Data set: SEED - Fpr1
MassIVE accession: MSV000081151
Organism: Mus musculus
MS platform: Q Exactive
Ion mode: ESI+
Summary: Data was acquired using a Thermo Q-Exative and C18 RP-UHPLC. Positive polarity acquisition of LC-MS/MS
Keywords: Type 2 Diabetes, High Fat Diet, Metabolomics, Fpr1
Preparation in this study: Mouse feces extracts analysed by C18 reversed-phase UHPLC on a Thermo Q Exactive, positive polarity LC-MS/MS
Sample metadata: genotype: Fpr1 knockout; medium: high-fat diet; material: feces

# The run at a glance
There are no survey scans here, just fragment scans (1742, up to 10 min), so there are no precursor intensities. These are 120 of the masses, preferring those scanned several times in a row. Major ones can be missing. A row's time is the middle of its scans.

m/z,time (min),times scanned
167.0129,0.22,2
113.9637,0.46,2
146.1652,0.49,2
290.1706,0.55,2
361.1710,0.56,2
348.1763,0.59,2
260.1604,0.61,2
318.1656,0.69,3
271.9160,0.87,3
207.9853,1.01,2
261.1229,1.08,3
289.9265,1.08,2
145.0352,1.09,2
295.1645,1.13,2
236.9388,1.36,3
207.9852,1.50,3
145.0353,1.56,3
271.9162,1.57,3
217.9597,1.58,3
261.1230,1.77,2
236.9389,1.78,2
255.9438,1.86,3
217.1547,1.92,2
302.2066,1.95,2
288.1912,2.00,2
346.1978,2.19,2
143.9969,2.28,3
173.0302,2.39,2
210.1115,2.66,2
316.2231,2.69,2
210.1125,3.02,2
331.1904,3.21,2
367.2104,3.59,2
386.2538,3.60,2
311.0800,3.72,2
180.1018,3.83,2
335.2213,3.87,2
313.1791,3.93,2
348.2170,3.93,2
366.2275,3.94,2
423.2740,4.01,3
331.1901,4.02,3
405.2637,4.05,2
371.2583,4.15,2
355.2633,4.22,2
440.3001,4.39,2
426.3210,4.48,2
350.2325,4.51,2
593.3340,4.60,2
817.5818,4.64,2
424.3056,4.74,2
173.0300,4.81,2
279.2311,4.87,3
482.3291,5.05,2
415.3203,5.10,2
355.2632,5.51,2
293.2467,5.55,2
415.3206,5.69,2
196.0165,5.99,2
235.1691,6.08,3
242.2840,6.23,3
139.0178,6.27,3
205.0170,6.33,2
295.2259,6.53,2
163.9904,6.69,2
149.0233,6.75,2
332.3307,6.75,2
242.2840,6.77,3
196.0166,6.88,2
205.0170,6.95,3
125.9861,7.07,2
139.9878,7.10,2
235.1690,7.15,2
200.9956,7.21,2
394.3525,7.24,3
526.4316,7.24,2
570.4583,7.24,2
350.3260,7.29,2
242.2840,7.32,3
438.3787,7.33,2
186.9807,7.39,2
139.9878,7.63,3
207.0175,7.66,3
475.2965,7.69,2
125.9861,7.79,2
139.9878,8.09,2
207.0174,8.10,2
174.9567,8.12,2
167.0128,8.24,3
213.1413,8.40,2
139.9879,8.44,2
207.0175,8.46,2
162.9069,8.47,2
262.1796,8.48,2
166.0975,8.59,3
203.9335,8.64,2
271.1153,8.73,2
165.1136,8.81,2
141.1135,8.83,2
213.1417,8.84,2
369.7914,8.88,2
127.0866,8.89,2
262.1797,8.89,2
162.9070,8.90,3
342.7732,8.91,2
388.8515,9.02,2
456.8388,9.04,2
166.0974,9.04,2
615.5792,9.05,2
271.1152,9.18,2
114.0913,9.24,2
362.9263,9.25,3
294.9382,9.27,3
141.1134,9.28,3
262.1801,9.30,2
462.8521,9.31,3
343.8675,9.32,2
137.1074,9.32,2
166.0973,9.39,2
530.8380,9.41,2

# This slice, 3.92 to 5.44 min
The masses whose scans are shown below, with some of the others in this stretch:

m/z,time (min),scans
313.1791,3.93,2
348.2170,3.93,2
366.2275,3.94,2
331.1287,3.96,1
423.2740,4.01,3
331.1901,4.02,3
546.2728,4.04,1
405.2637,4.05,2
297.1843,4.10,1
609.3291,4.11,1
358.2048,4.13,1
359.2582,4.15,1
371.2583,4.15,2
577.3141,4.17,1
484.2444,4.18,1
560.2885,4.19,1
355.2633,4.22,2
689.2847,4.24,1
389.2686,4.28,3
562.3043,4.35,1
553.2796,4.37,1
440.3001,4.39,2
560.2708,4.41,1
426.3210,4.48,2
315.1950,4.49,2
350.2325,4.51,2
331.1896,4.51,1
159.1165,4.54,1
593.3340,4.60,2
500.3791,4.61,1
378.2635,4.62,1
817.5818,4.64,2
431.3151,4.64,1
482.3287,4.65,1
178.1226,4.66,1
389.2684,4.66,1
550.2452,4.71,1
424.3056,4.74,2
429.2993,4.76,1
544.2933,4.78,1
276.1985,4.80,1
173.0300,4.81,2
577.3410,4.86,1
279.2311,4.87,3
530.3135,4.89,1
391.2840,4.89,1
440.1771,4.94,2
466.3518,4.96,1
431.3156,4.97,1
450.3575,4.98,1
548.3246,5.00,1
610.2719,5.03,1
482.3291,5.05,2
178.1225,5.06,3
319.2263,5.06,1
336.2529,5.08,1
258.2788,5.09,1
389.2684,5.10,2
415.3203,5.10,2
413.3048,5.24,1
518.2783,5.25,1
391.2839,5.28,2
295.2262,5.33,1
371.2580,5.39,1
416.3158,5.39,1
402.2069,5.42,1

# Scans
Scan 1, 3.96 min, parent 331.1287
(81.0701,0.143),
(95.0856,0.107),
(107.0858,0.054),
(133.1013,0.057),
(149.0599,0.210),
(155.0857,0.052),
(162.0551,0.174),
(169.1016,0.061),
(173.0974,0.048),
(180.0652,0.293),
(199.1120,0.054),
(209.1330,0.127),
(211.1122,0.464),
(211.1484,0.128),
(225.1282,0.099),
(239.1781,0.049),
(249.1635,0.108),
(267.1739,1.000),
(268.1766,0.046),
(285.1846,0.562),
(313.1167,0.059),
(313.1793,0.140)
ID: Composition C17H19N2O5+; not identified further. A better scan would help confirm this.

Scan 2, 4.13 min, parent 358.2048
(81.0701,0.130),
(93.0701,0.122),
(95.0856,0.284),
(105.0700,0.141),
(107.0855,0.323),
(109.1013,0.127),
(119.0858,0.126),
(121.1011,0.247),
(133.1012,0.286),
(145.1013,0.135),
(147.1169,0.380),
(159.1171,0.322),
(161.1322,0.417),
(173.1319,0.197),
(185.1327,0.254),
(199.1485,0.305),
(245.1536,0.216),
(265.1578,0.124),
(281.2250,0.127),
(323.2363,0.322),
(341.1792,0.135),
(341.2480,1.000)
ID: Neutral losses: NH3 to 341.1792. Fragments with one fitting formula: 173.1319 C13H17+, 161.1322 C12H17+, 159.1171 C12H15+, 147.1169 C11H15+, 145.1013 C11H13+, 133.1012 C10H13+, 121.1011 C9H13+, 119.0858 C9H11+, 109.1013 C8H13+, 107.0855 C8H11+, 105.0700 C8H9+, 95.0856 C7H11+, 93.0701 C7H9+, 81.0701 C6H9+.

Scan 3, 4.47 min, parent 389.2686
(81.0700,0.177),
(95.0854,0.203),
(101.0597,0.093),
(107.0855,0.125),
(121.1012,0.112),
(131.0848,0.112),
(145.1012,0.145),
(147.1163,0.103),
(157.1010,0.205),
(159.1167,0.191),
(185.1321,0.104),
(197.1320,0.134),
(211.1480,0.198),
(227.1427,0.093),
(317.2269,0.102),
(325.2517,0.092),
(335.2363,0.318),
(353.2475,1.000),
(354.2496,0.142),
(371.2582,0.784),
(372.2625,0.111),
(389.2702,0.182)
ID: Composition C24H37O4+; not identified further. Class: Steroids and steroid derivatives.
Annotated peaks: m/z 389.2702 precursor; m/z 371.2582 C24H35O3+ loss of H2O; m/z 353.2475 C24H33O2+ loss of 2 H2O; m/z 335.2363 C24H31O+ loss of 3 H2O; m/z 325.2517 C23H33O+ loss of CH2O2 + H2O; m/z 317.2269 C24H29+; m/z 227.1427 C16H19O+; m/z 211.1480 C16H19+; m/z 197.1320 C15H17+; m/z 185.1321 C14H17+; m/z 159.1167 C12H15+; m/z 157.1010 C12H13+; m/z 147.1163 C11H15+; m/z 145.1012 C11H13+; m/z 131.0848 C10H11+; m/z 121.1012 C9H13+; m/z 107.0855 C8H11+; m/z 101.0597 C5H9O2+; m/z 95.0854 C7H11+; m/z 81.0700 C6H9+

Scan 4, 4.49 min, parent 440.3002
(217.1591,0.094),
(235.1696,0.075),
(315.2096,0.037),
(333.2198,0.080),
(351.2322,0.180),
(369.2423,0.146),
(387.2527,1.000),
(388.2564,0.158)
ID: Ion C24H42NO6+, likely [M+NH4]+ of C24H38O6; structure open. Class: Steroids and steroid derivatives.
Annotated peaks: m/z 387.2527 C24H35O4+ loss of 2 H2O + NH3; m/z 369.2423 C24H33O3+; m/z 351.2322 C24H31O2+; m/z 235.1696 C15H23O2+; m/z 217.1591 C15H21O+
Candidates for C24H38O6 [M+NH4]+, with the chance of each: CC(CCC(=O)O)C1CCC2C3C(O)CC4CC(O)CCC4(C)C3C(=O)C(O)C12C 10%; CC(CCC(=O)O)C1CCC2C3C(=O)C(O)C4CC(O)CCC4(C)C3CC(O)C12C 8%; Monoketocholic acid, CC(CCC(=O)O)C1CCC2C3C(O)CC4CC(O)CC(=O)C4(C)C3CC(O)C12C 4%; CC(CCC(=O)O)C1CCC2C3C(O)CC4CC(=O)C(O)CC4(C)C3CC(O)C12C 3%; not listed 75%

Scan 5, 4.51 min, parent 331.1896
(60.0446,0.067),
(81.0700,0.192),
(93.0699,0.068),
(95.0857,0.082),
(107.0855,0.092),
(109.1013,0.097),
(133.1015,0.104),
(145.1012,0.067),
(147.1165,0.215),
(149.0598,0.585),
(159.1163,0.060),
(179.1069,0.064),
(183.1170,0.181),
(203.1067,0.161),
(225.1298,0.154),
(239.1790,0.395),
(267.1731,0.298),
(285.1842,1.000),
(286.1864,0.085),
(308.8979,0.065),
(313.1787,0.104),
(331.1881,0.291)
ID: Ion C20H27O4+, likely [M+H]+ of C20H26O4; structure open.
Annotated peaks: m/z 331.1881 precursor; m/z 313.1787 C20H25O3+ loss of H2O; m/z 285.1842 C19H25O2+ loss of CH2O2; m/z 267.1731 C19H23O+ loss of CH2O2 + H2O; m/z 239.1790 C18H23+ loss of C2H4O4; m/z 203.1067 C13H15O2+; m/z 183.1170 C14H15+; m/z 179.1069 C11H15O2+; m/z 159.1163 C12H15+; m/z 149.0598 C9H9O2+; m/z 147.1165 C11H15+; m/z 145.1012 C11H13+; m/z 133.1015 C10H13+; m/z 109.1013 C8H13+; m/z 107.0855 C8H11+; m/z 95.0857 C7H11+; m/z 93.0699 C7H9+; m/z 81.0700 C6H9+
Candidates for C20H26O4 [M+H]+, with the chance of each: C=C1CC23CC1CCC2C1(CCCC2(C)C(=O)OCC21)COC3=O 4%; CC1CC2OC(=O)C3=CCCC(C1(C)CCC1=CCOC1=O)C32C 4%; C=C1CC23CC1CCC2C12CCCC(C)(COC1=O)C2C3C(=O)O 3%; not listed 89%

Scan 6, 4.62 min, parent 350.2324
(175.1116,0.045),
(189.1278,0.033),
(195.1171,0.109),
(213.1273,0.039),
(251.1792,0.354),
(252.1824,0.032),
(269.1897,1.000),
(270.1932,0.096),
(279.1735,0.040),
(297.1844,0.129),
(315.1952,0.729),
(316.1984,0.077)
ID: Composition C20H32NO4+; not identified further.
Annotated peaks: m/z 315.1952 C20H27O3+ loss of H2O + NH3; m/z 297.1844 C20H25O2+ loss of 2 H2O + NH3; m/z 269.1897 C19H25O+; m/z 251.1792 C19H23+; m/z 175.1116 C12H15O+

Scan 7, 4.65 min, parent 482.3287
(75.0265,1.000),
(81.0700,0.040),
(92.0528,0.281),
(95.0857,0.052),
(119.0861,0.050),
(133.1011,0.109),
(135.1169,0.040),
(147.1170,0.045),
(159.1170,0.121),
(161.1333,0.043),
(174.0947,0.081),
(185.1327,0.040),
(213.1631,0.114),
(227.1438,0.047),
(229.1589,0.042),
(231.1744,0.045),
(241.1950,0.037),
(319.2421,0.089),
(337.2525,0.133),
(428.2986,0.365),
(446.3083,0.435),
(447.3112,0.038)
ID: Ion C27H48NO4S+, likely [M+H]+ of C27H47NO4S; structure open. Class: Steroids and steroid derivatives.
Annotated peaks: m/z 446.3083 C27H44NO2S+ loss of 2 H2O; m/z 428.2986 C27H42NOS+ loss of 3 H2O; m/z 337.2525 C24H33O+; m/z 319.2421 C24H31+; m/z 231.1744 C16H23O+; m/z 229.1589 C16H21O+; m/z 227.1438 C16H19O+; m/z 213.1631 C16H21+; m/z 174.0947 C8H16NOS+; m/z 161.1333 C12H17+; m/z 159.1170 C12H15+; m/z 147.1170 C11H15+; m/z 135.1169 C10H15+; m/z 133.1011 C10H13+; m/z 119.0861 C9H11+; m/z 95.0857 C7H11+; m/z 92.0528 C3H10NS+; m/z 75.0265 C3H7S+
Candidates for C27H47NO4S [M+H]+, with the chance of each: CSCCNC(=O)CCC(C)C1CCC2C3C(O)CC4CC(O)CCC4(C)C3CC(O)C12C 45%; CSCCNC(=O)CCC(C)C1CCC2C3C(O)C(O)C4CC(O)CCC4(C)C3CCC12C 14%; CSCCNC(=O)CCC(C)C1C(O)CC2C3C(O)CC4CC(O)CCC4(C)C3CCC21C (in silico) 3%; not listed 38%

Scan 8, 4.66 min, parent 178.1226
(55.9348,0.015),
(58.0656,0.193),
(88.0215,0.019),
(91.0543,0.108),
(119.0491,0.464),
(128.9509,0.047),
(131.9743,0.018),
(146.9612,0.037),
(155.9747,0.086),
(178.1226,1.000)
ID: Composition C11H16NO+; not identified further.
Annotated peaks: m/z 178.1226 precursor; m/z 119.0491 C8H7O+ loss of C3H9N; m/z 91.0543 C7H7+ loss of C4H9NO; m/z 58.0656 C3H8N+
Candidates for C11H16NO [M]+, with the chance of each: (2-formylphenyl)methyl-trimethylazanium, C[N+](C)(C)Cc1ccccc1C=O 28%; trimethyl(phenacyl)azanium, C[N+](C)(C)CC(=O)c1ccccc1 17%; (3-formylphenyl)methyl-trimethylazanium, C[N+](C)(C)Cc1cccc(C=O)c1 11%; (4-formylphenyl)methyl-trimethylazanium, C[N+](C)(C)Cc1ccc(C=O)cc1 7%; not listed 37%

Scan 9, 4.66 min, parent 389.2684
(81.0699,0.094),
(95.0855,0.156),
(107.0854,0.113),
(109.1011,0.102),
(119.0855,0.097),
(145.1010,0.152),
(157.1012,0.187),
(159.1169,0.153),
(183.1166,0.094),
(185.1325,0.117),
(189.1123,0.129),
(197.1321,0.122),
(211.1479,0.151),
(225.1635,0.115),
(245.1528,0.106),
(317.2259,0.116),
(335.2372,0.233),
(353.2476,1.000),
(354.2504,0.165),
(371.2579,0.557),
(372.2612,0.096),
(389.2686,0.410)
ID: Composition C24H37O4+; not identified further. Class: Steroids and steroid derivatives.
Annotated peaks: m/z 389.2686 precursor; m/z 371.2579 C24H35O3+ loss of H2O; m/z 353.2476 C24H33O2+ loss of 2 H2O; m/z 335.2372 C24H31O+ loss of 3 H2O; m/z 317.2259 C24H29+; m/z 245.1528 C16H21O2+; m/z 225.1635 C17H21+; m/z 211.1479 C16H19+; m/z 197.1321 C15H17+; m/z 189.1123 C9H17O4+; m/z 185.1325 C14H17+; m/z 183.1166 C14H15+; m/z 159.1169 C12H15+; m/z 157.1012 C12H13+; m/z 145.1010 C11H13+; m/z 119.0855 C9H11+; m/z 109.1011 C8H13+; m/z 107.0854 C8H11+; m/z 95.0855 C7H11+; m/z 81.0699 C6H9+

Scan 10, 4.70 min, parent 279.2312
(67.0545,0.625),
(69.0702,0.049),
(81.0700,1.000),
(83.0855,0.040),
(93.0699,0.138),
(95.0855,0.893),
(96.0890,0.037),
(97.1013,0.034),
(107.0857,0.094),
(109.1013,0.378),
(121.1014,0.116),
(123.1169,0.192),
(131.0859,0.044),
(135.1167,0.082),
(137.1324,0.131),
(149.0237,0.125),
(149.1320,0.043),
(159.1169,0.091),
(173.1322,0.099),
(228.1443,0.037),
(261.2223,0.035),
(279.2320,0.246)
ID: Composition C18H31O2+; not identified further. Class: Fatty Acyls. May be an in-source fragment.
Annotated peaks: m/z 279.2320 precursor; m/z 149.1320 C11H17+; m/z 137.1324 C10H17+; m/z 135.1167 C10H15+; m/z 131.0859 C10H11+; m/z 123.1169 C9H15+; m/z 121.1014 C9H13+; m/z 109.1013 C8H13+; m/z 107.0857 C8H11+; m/z 95.0855 C7H11+; m/z 93.0699 C7H9+; m/z 83.0855 C6H11+; m/z 81.0700 C6H9+; m/z 69.0702 C5H9+; m/z 67.0545 C5H7+

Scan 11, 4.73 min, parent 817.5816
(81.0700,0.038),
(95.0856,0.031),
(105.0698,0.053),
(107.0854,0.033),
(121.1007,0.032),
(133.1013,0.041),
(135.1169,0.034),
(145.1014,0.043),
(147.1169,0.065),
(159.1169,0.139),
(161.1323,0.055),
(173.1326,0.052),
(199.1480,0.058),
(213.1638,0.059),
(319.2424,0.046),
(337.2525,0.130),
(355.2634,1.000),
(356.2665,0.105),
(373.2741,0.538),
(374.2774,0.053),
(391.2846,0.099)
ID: Composition C48H81O10+; not identified further. Class: Steroids and steroid derivatives.
Annotated peaks: m/z 391.2846 C24H39O4+; m/z 373.2741 C24H37O3+; m/z 355.2634 C24H35O2+; m/z 337.2525 C24H33O+; m/z 319.2424 C24H31+; m/z 213.1638 C16H21+; m/z 199.1480 C15H19+; m/z 173.1326 C13H17+; m/z 161.1323 C12H17+; m/z 159.1169 C12H15+; m/z 147.1169 C11H15+; m/z 145.1014 C11H13+; m/z 133.1013 C10H13+; m/z 105.0698 C8H9+

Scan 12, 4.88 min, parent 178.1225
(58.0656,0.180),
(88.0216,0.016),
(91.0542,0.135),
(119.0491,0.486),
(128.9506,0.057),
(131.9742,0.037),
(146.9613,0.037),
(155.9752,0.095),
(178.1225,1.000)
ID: Composition C11H16NO+; not identified further.
Annotated peaks: m/z 178.1225 precursor; m/z 119.0491 C8H7O+ loss of C3H9N; m/z 91.0542 C7H7+ loss of C4H9NO; m/z 58.0656 C3H8N+
Candidates for C11H16NO [M]+, with the chance of each: (2-formylphenyl)methyl-trimethylazanium, C[N+](C)(C)Cc1ccccc1C=O 28%; trimethyl(phenacyl)azanium, C[N+](C)(C)CC(=O)c1ccccc1 17%; (3-formylphenyl)methyl-trimethylazanium, C[N+](C)(C)Cc1cccc(C=O)c1 11%; (4-formylphenyl)methyl-trimethylazanium, C[N+](C)(C)Cc1ccc(C=O)cc1 7%; not listed 37%

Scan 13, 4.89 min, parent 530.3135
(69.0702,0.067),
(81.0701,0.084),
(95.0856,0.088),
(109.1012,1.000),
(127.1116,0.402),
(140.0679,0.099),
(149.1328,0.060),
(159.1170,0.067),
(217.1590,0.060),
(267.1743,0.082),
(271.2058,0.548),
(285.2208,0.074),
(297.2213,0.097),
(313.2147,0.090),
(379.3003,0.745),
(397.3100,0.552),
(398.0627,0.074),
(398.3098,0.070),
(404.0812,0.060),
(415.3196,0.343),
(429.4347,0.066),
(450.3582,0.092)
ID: Fragments with one fitting formula: 159.1170 C12H15+, 149.1328 C11H17+, 109.1012 C8H13+, 95.0856 C7H11+, 81.0701 C6H9+, 69.0702 C5H9+.

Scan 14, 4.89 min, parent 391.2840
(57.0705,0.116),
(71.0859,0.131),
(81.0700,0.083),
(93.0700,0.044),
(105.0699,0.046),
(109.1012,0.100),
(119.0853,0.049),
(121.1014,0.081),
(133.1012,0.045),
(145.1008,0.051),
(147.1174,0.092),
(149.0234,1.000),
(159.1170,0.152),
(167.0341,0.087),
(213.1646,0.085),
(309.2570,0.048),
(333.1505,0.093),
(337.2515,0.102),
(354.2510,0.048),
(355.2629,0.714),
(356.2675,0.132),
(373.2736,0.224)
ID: Composition C24H39O4+; not identified further. Class: Steroids and steroid derivatives.
Annotated peaks: m/z 373.2736 C24H37O3+ loss of H2O; m/z 355.2629 C24H35O2+ loss of 2 H2O; m/z 337.2515 C24H33O+ loss of 3 H2O; m/z 309.2570 C23H33+; m/z 213.1646 C16H21+; m/z 167.0341 C8H7O4+; m/z 159.1170 C12H15+; m/z 149.0234 C8H5O3+; m/z 147.1174 C11H15+; m/z 145.1008 C11H13+; m/z 133.1012 C10H13+; m/z 121.1014 C9H13+; m/z 119.0853 C9H11+; m/z 109.1012 C8H13+; m/z 105.0699 C8H9+; m/z 93.0700 C7H9+; m/z 81.0700 C6H9+; m/z 71.0859 C5H11+; m/z 57.0705 C4H9+

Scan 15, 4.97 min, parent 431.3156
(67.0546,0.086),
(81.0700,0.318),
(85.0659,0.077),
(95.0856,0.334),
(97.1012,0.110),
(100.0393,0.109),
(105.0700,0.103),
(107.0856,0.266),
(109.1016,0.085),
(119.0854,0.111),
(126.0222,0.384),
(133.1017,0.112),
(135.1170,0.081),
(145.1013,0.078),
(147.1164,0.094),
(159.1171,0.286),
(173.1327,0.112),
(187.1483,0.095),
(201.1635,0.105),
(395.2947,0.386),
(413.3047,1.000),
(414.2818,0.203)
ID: Composition C27H43O4+; not identified further.
Annotated peaks: m/z 413.3047 C27H41O3+ loss of H2O; m/z 395.2947 C27H39O2+ loss of 2 H2O; m/z 201.1635 C15H21+; m/z 187.1483 C14H19+; m/z 173.1327 C13H17+; m/z 159.1171 C12H15+; m/z 147.1164 C11H15+; m/z 145.1013 C11H13+; m/z 135.1170 C10H15+; m/z 133.1017 C10H13+; m/z 119.0854 C9H11+; m/z 109.1016 C8H13+; m/z 107.0856 C8H11+; m/z 105.0700 C8H9+; m/z 97.1012 C7H13+; m/z 95.0856 C7H11+; m/z 81.0700 C6H9+; m/z 67.0546 C5H7+
Candidates for C27H42O4 [M+H]+, with the chance of each: 3beta-hydroxycholest-5-en-7-one-26-oate, CC(CCCC(C)C1CCC2C3C(=O)C=C4CC(O)CCC4(C)C3CCC12C)C(=O)O 7%; CC1=C(CCC(C)CO)OC2CC3C4CCC5CC(O)CCC5(C)C4CC(=O)C3(C)C12 3%; not listed 90%

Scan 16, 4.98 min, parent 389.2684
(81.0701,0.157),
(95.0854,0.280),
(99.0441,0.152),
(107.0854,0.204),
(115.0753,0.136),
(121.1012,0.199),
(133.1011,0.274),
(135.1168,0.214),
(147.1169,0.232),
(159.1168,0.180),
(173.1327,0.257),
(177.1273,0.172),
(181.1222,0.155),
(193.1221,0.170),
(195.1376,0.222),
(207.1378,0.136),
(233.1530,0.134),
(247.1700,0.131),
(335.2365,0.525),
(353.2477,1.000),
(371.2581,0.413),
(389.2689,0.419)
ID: Composition C24H37O4+; not identified further. Class: Steroids and steroid derivatives.
Annotated peaks: m/z 389.2689 precursor; m/z 371.2581 C24H35O3+ loss of H2O; m/z 353.2477 C24H33O2+ loss of 2 H2O; m/z 335.2365 C24H31O+ loss of 3 H2O; m/z 247.1700 C16H23O2+; m/z 233.1530 C15H21O2+; m/z 207.1378 C13H19O2+; m/z 195.1376 C12H19O2+; m/z 193.1221 C12H17O2+; m/z 181.1222 C11H17O2+; m/z 177.1273 C12H17O+; m/z 173.1327 C13H17+; m/z 159.1168 C12H15+; m/z 147.1169 C11H15+; m/z 135.1168 C10H15+; m/z 133.1011 C10H13+; m/z 121.1012 C9H13+; m/z 115.0753 C6H11O2+; m/z 107.0854 C8H11+; m/z 99.0441 C5H7O2+; m/z 95.0854 C7H11+; m/z 81.0701 C6H9+

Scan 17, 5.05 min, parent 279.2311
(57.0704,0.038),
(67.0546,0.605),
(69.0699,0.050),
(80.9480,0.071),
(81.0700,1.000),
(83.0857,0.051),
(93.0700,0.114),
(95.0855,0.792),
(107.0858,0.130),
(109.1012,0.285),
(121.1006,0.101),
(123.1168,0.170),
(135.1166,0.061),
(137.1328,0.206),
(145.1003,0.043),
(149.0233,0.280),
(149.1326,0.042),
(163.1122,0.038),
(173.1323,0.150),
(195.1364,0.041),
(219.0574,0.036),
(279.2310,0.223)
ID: Composition C18H31O2+; not identified further. Class: Fatty Acyls.
Annotated peaks: m/z 279.2310 precursor; m/z 149.1326 C11H17+; m/z 145.1003 C11H13+; m/z 137.1328 C10H17+; m/z 135.1166 C10H15+; m/z 123.1168 C9H15+; m/z 121.1006 C9H13+; m/z 109.1012 C8H13+; m/z 107.0858 C8H11+; m/z 95.0855 C7H11+; m/z 93.0700 C7H9+; m/z 83.0857 C6H11+; m/z 81.0700 C6H9+; m/z 69.0699 C5H9+; m/z 67.0546 C5H7+

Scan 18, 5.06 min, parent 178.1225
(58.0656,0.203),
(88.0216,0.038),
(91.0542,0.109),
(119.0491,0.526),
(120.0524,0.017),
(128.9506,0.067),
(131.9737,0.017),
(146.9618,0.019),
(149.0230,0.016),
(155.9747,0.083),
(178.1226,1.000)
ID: Composition C11H16NO+; not identified further.
Annotated peaks: m/z 178.1226 precursor; m/z 119.0491 C8H7O+ loss of C3H9N; m/z 91.0542 C7H7+ loss of C4H9NO; m/z 58.0656 C3H8N+
Candidates for C11H16NO [M]+, with the chance of each: (3-formylphenyl)methyl-trimethylazanium, C[N+](C)(C)Cc1cccc(C=O)c1 34%; (2-formylphenyl)methyl-trimethylazanium, C[N+](C)(C)Cc1ccccc1C=O 27%; trimethyl(phenacyl)azanium, C[N+](C)(C)CC(=O)c1ccccc1 16%; (4-formylphenyl)methyl-trimethylazanium, C[N+](C)(C)Cc1ccc(C=O)cc1 4%; not listed 19%

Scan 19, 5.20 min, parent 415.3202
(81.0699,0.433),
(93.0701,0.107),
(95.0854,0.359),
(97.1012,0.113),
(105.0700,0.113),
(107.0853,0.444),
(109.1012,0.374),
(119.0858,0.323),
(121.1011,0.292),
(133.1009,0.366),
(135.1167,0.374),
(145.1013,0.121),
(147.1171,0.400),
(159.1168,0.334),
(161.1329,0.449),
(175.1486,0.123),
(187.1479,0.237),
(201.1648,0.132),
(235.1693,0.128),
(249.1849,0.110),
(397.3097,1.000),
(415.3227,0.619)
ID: Level 3: related to the [M+H-2H2O]+ ion of Muricholic acid, CC(CCC(=O)O)C1CCC2C3C(O)C(O)C4CC(O)CCC4(C)C3CCC12C, with +C3H6 (+42.0470 Da). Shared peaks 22, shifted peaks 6. That gives C27H43O3+. The link is tentative.
Annotated peaks: m/z 415.3227 precursor; m/z 397.3097 C27H41O2+ loss of H2O; m/z 249.1849 C16H25O2+; m/z 235.1693 C15H23O2+; m/z 201.1648 C15H21+; m/z 187.1479 C14H19+; m/z 175.1486 C13H19+; m/z 161.1329 C12H17+; m/z 159.1168 C12H15+; m/z 147.1171 C11H15+; m/z 145.1013 C11H13+; m/z 135.1167 C10H15+; m/z 133.1009 C10H13+; m/z 121.1011 C9H13+; m/z 119.0858 C9H11+; m/z 109.1012 C8H13+; m/z 107.0853 C8H11+; m/z 105.0700 C8H9+; m/z 97.1012 C7H13+; m/z 95.0854 C7H11+; m/z 93.0701 C7H9+; m/z 81.0699 C6H9+

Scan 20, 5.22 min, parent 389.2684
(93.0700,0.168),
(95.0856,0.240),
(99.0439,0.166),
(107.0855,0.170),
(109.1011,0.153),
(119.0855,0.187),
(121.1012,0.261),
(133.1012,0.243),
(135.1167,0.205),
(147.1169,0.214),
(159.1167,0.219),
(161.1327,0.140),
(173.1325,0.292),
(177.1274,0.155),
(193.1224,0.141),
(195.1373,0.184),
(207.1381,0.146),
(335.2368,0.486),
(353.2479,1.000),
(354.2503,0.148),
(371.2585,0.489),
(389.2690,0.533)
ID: Composition C24H37O4+; not identified further. Class: Steroids and steroid derivatives.
Annotated peaks: m/z 389.2690 precursor; m/z 371.2585 C24H35O3+ loss of H2O; m/z 353.2479 C24H33O2+ loss of 2 H2O; m/z 335.2368 C24H31O+ loss of 3 H2O; m/z 207.1381 C13H19O2+; m/z 195.1373 C12H19O2+; m/z 193.1224 C12H17O2+; m/z 177.1274 C12H17O+; m/z 173.1325 C13H17+; m/z 161.1327 C12H17+; m/z 159.1167 C12H15+; m/z 147.1169 C11H15+; m/z 135.1167 C10H15+; m/z 133.1012 C10H13+; m/z 121.1012 C9H13+; m/z 119.0855 C9H11+; m/z 109.1011 C8H13+; m/z 107.0855 C8H11+; m/z 99.0439 C5H7O2+; m/z 95.0856 C7H11+; m/z 93.0700 C7H9+

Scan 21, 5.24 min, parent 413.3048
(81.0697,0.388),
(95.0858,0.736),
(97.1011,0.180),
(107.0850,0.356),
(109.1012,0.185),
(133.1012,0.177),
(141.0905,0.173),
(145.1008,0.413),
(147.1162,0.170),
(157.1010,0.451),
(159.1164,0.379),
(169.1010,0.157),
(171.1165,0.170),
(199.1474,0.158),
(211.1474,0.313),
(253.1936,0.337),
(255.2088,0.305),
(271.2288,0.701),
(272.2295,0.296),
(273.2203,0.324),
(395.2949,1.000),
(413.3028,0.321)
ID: Composition C27H41O3+; not identified further. Class: Steroids and steroid derivatives.
Annotated peaks: m/z 413.3028 precursor; m/z 395.2949 C27H39O2+ loss of H2O; m/z 273.2203 C19H29O+; m/z 211.1474 C16H19+; m/z 199.1474 C15H19+; m/z 171.1165 C13H15+; m/z 169.1010 C13H13+; m/z 159.1164 C12H15+; m/z 157.1010 C12H13+; m/z 147.1162 C11H15+; m/z 145.1008 C11H13+; m/z 141.0905 C8H13O2+; m/z 133.1012 C10H13+; m/z 109.1012 C8H13+; m/z 107.0850 C8H11+; m/z 97.1011 C7H13+; m/z 95.0858 C7H11+; m/z 81.0697 C6H9+

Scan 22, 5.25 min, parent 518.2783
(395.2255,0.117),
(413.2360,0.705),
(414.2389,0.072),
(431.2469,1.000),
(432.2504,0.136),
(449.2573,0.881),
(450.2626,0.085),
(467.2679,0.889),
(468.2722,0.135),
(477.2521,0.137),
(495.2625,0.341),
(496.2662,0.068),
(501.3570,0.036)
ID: Tentative formulas, best first: C25H44NO8S+ 0.26.

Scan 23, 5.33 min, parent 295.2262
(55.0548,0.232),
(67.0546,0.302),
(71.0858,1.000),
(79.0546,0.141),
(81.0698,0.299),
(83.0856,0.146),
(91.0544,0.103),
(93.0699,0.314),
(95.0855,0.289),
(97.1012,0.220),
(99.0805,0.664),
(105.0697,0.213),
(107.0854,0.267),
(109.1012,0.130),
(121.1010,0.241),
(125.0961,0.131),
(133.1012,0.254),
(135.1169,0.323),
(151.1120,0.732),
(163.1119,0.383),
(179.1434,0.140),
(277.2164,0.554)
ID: Composition C18H31O3+; not identified further.
Annotated peaks: m/z 277.2164 C18H29O2+ loss of H2O; m/z 179.1434 C12H19O+; m/z 163.1119 C11H15O+; m/z 151.1120 C10H15O+; m/z 135.1169 C10H15+; m/z 133.1012 C10H13+; m/z 125.0961 C8H13O+; m/z 121.1010 C9H13+; m/z 109.1012 C8H13+; m/z 107.0854 C8H11+; m/z 105.0697 C8H9+; m/z 99.0805 C6H11O+; m/z 97.1012 C7H13+; m/z 95.0855 C7H11+; m/z 93.0699 C7H9+; m/z 91.0544 C7H7+; m/z 83.0856 C6H11+; m/z 81.0698 C6H9+; m/z 79.0546 C6H7+; m/z 71.0858 C5H11+; m/z 67.0546 C5H7+; m/z 55.0548 C4H7+

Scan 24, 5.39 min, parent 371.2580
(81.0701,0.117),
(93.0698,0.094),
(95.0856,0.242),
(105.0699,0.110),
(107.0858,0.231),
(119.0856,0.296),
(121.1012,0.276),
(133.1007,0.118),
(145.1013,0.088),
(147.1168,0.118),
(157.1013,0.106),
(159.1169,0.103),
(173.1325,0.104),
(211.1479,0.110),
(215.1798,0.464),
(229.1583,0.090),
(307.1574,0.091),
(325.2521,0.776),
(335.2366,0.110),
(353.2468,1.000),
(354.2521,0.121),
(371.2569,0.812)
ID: Composition C24H35O3+; not identified further.
Annotated peaks: m/z 371.2569 precursor; m/z 353.2468 C24H33O2+ loss of H2O; m/z 335.2366 C24H31O+ loss of 2 H2O; m/z 325.2521 C23H33O+ loss of CH2O2; m/z 229.1583 C16H21O+; m/z 215.1798 C16H23+; m/z 211.1479 C16H19+; m/z 173.1325 C13H17+; m/z 159.1169 C12H15+; m/z 157.1013 C12H13+; m/z 147.1168 C11H15+; m/z 145.1013 C11H13+; m/z 133.1007 C10H13+; m/z 121.1012 C9H13+; m/z 119.0856 C9H11+; m/z 107.0858 C8H11+; m/z 105.0699 C8H9+; m/z 95.0856 C7H11+; m/z 93.0698 C7H9+; m/z 81.0701 C6H9+

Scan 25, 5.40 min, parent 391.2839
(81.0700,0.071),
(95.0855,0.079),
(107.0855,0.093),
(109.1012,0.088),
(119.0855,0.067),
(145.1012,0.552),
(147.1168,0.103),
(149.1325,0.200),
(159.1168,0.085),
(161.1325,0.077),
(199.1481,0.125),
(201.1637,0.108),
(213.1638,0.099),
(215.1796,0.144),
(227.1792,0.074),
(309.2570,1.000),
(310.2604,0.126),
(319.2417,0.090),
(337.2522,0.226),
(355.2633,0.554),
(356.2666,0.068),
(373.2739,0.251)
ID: C24H38O4, seen as [M+H]+. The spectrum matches 12-Ketolithocholic acid, CC12C(=O)CC3C(CCC4CC(O)CCC43C)C1CCC2C(C)CCC(=O)O (MSI level 2). Belongs to Lipids and lipid-like molecules / Steroids and steroid derivatives.
Annotated peaks: m/z 373.2739 C24H37O3+ loss of H2O; m/z 355.2633 C24H35O2+ loss of 2 H2O; m/z 337.2522 C24H33O+ loss of 3 H2O; m/z 319.2417 C24H31+; m/z 309.2570 C23H33+; m/z 227.1792 C17H23+; m/z 215.1796 C16H23+; m/z 213.1638 C16H21+; m/z 201.1637 C15H21+; m/z 199.1481 C15H19+; m/z 161.1325 C12H17+; m/z 159.1168 C12H15+; m/z 149.1325 C11H17+; m/z 147.1168 C11H15+; m/z 145.1012 C11H13+; m/z 119.0855 C9H11+; m/z 109.1012 C8H13+; m/z 107.0855 C8H11+; m/z 95.0855 C7H11+; m/z 81.0700 C6H9+

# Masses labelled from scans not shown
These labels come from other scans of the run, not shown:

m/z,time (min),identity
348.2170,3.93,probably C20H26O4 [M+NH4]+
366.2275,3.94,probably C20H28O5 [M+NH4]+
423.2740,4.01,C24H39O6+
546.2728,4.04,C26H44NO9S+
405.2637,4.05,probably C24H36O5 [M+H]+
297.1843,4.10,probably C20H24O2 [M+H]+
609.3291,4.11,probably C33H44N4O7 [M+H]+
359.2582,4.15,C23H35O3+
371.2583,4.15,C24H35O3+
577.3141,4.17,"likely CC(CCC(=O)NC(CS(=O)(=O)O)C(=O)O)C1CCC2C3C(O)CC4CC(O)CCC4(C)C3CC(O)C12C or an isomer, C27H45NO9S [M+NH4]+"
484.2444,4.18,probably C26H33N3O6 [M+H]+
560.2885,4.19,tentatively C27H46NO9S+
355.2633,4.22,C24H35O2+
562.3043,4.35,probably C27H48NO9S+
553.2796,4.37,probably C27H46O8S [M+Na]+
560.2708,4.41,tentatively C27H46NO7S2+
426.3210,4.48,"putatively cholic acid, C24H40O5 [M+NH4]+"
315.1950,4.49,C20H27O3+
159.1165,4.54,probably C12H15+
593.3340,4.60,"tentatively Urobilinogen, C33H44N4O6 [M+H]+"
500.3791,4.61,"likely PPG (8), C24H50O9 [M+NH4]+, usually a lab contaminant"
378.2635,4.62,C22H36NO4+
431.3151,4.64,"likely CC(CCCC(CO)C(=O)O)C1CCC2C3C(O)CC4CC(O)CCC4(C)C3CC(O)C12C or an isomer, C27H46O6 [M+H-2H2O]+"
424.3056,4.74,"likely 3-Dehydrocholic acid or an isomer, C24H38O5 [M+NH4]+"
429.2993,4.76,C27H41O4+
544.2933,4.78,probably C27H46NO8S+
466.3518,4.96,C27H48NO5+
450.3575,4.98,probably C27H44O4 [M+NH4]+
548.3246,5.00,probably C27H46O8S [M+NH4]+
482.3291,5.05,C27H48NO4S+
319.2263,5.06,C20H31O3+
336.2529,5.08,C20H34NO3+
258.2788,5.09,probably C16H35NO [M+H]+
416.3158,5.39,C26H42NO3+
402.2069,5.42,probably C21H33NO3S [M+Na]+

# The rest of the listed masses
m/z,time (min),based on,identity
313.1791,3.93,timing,probably [M+H-2H2O]+ of the molecule that gives 366.2275 (C20H28O5)
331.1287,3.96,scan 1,probably C17H19N2O5+
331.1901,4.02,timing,probably [M+H-H2O]+ of the molecule that gives 366.2275 (C20H28O5)
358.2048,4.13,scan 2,not assigned
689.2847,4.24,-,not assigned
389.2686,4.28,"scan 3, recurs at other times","C24H37O4+ (perhaps background, or a peak's tail)"
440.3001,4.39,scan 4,probably C24H38O6 [M+NH4]+
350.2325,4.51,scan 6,C20H32NO4+
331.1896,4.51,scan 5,probably C20H26O4 [M+H]+
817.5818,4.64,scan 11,C48H81O10+
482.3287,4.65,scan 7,probably C27H47NO4S [M+H]+
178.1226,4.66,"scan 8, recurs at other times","C11H16NO+ (perhaps background, or a peak's tail)"
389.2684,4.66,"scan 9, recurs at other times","C24H37O4+ (perhaps background, or a peak's tail)"
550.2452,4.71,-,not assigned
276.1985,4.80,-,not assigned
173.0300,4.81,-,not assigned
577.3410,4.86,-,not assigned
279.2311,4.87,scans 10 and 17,C18H31O2+
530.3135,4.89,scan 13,not assigned
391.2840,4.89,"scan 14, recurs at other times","C24H39O4+ (perhaps background, or a peak's tail)"
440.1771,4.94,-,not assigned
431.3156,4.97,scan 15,C27H43O4+
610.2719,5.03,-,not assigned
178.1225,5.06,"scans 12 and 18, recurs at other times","C11H16NO+ (perhaps background, or a peak's tail)"
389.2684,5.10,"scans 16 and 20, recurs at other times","C24H37O4+ (perhaps background, or a peak's tail)"
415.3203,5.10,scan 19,C27H43O3+
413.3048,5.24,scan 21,C27H41O3+
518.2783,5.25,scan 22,not assigned
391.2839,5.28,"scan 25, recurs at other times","putatively 12-Ketolithocholic acid, C24H38O4 [M+H]+ (perhaps background, or a peak's tail)"
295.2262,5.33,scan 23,C18H31O3+
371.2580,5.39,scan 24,C24H35O3+

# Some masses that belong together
- At 3.94 min, 3 masses probably come from one molecule, C20H28O5: 366.2275 [M+NH4]+, 331.1901 [M+H-H2O]+ and 313.1791 [M+H-2H2O]+.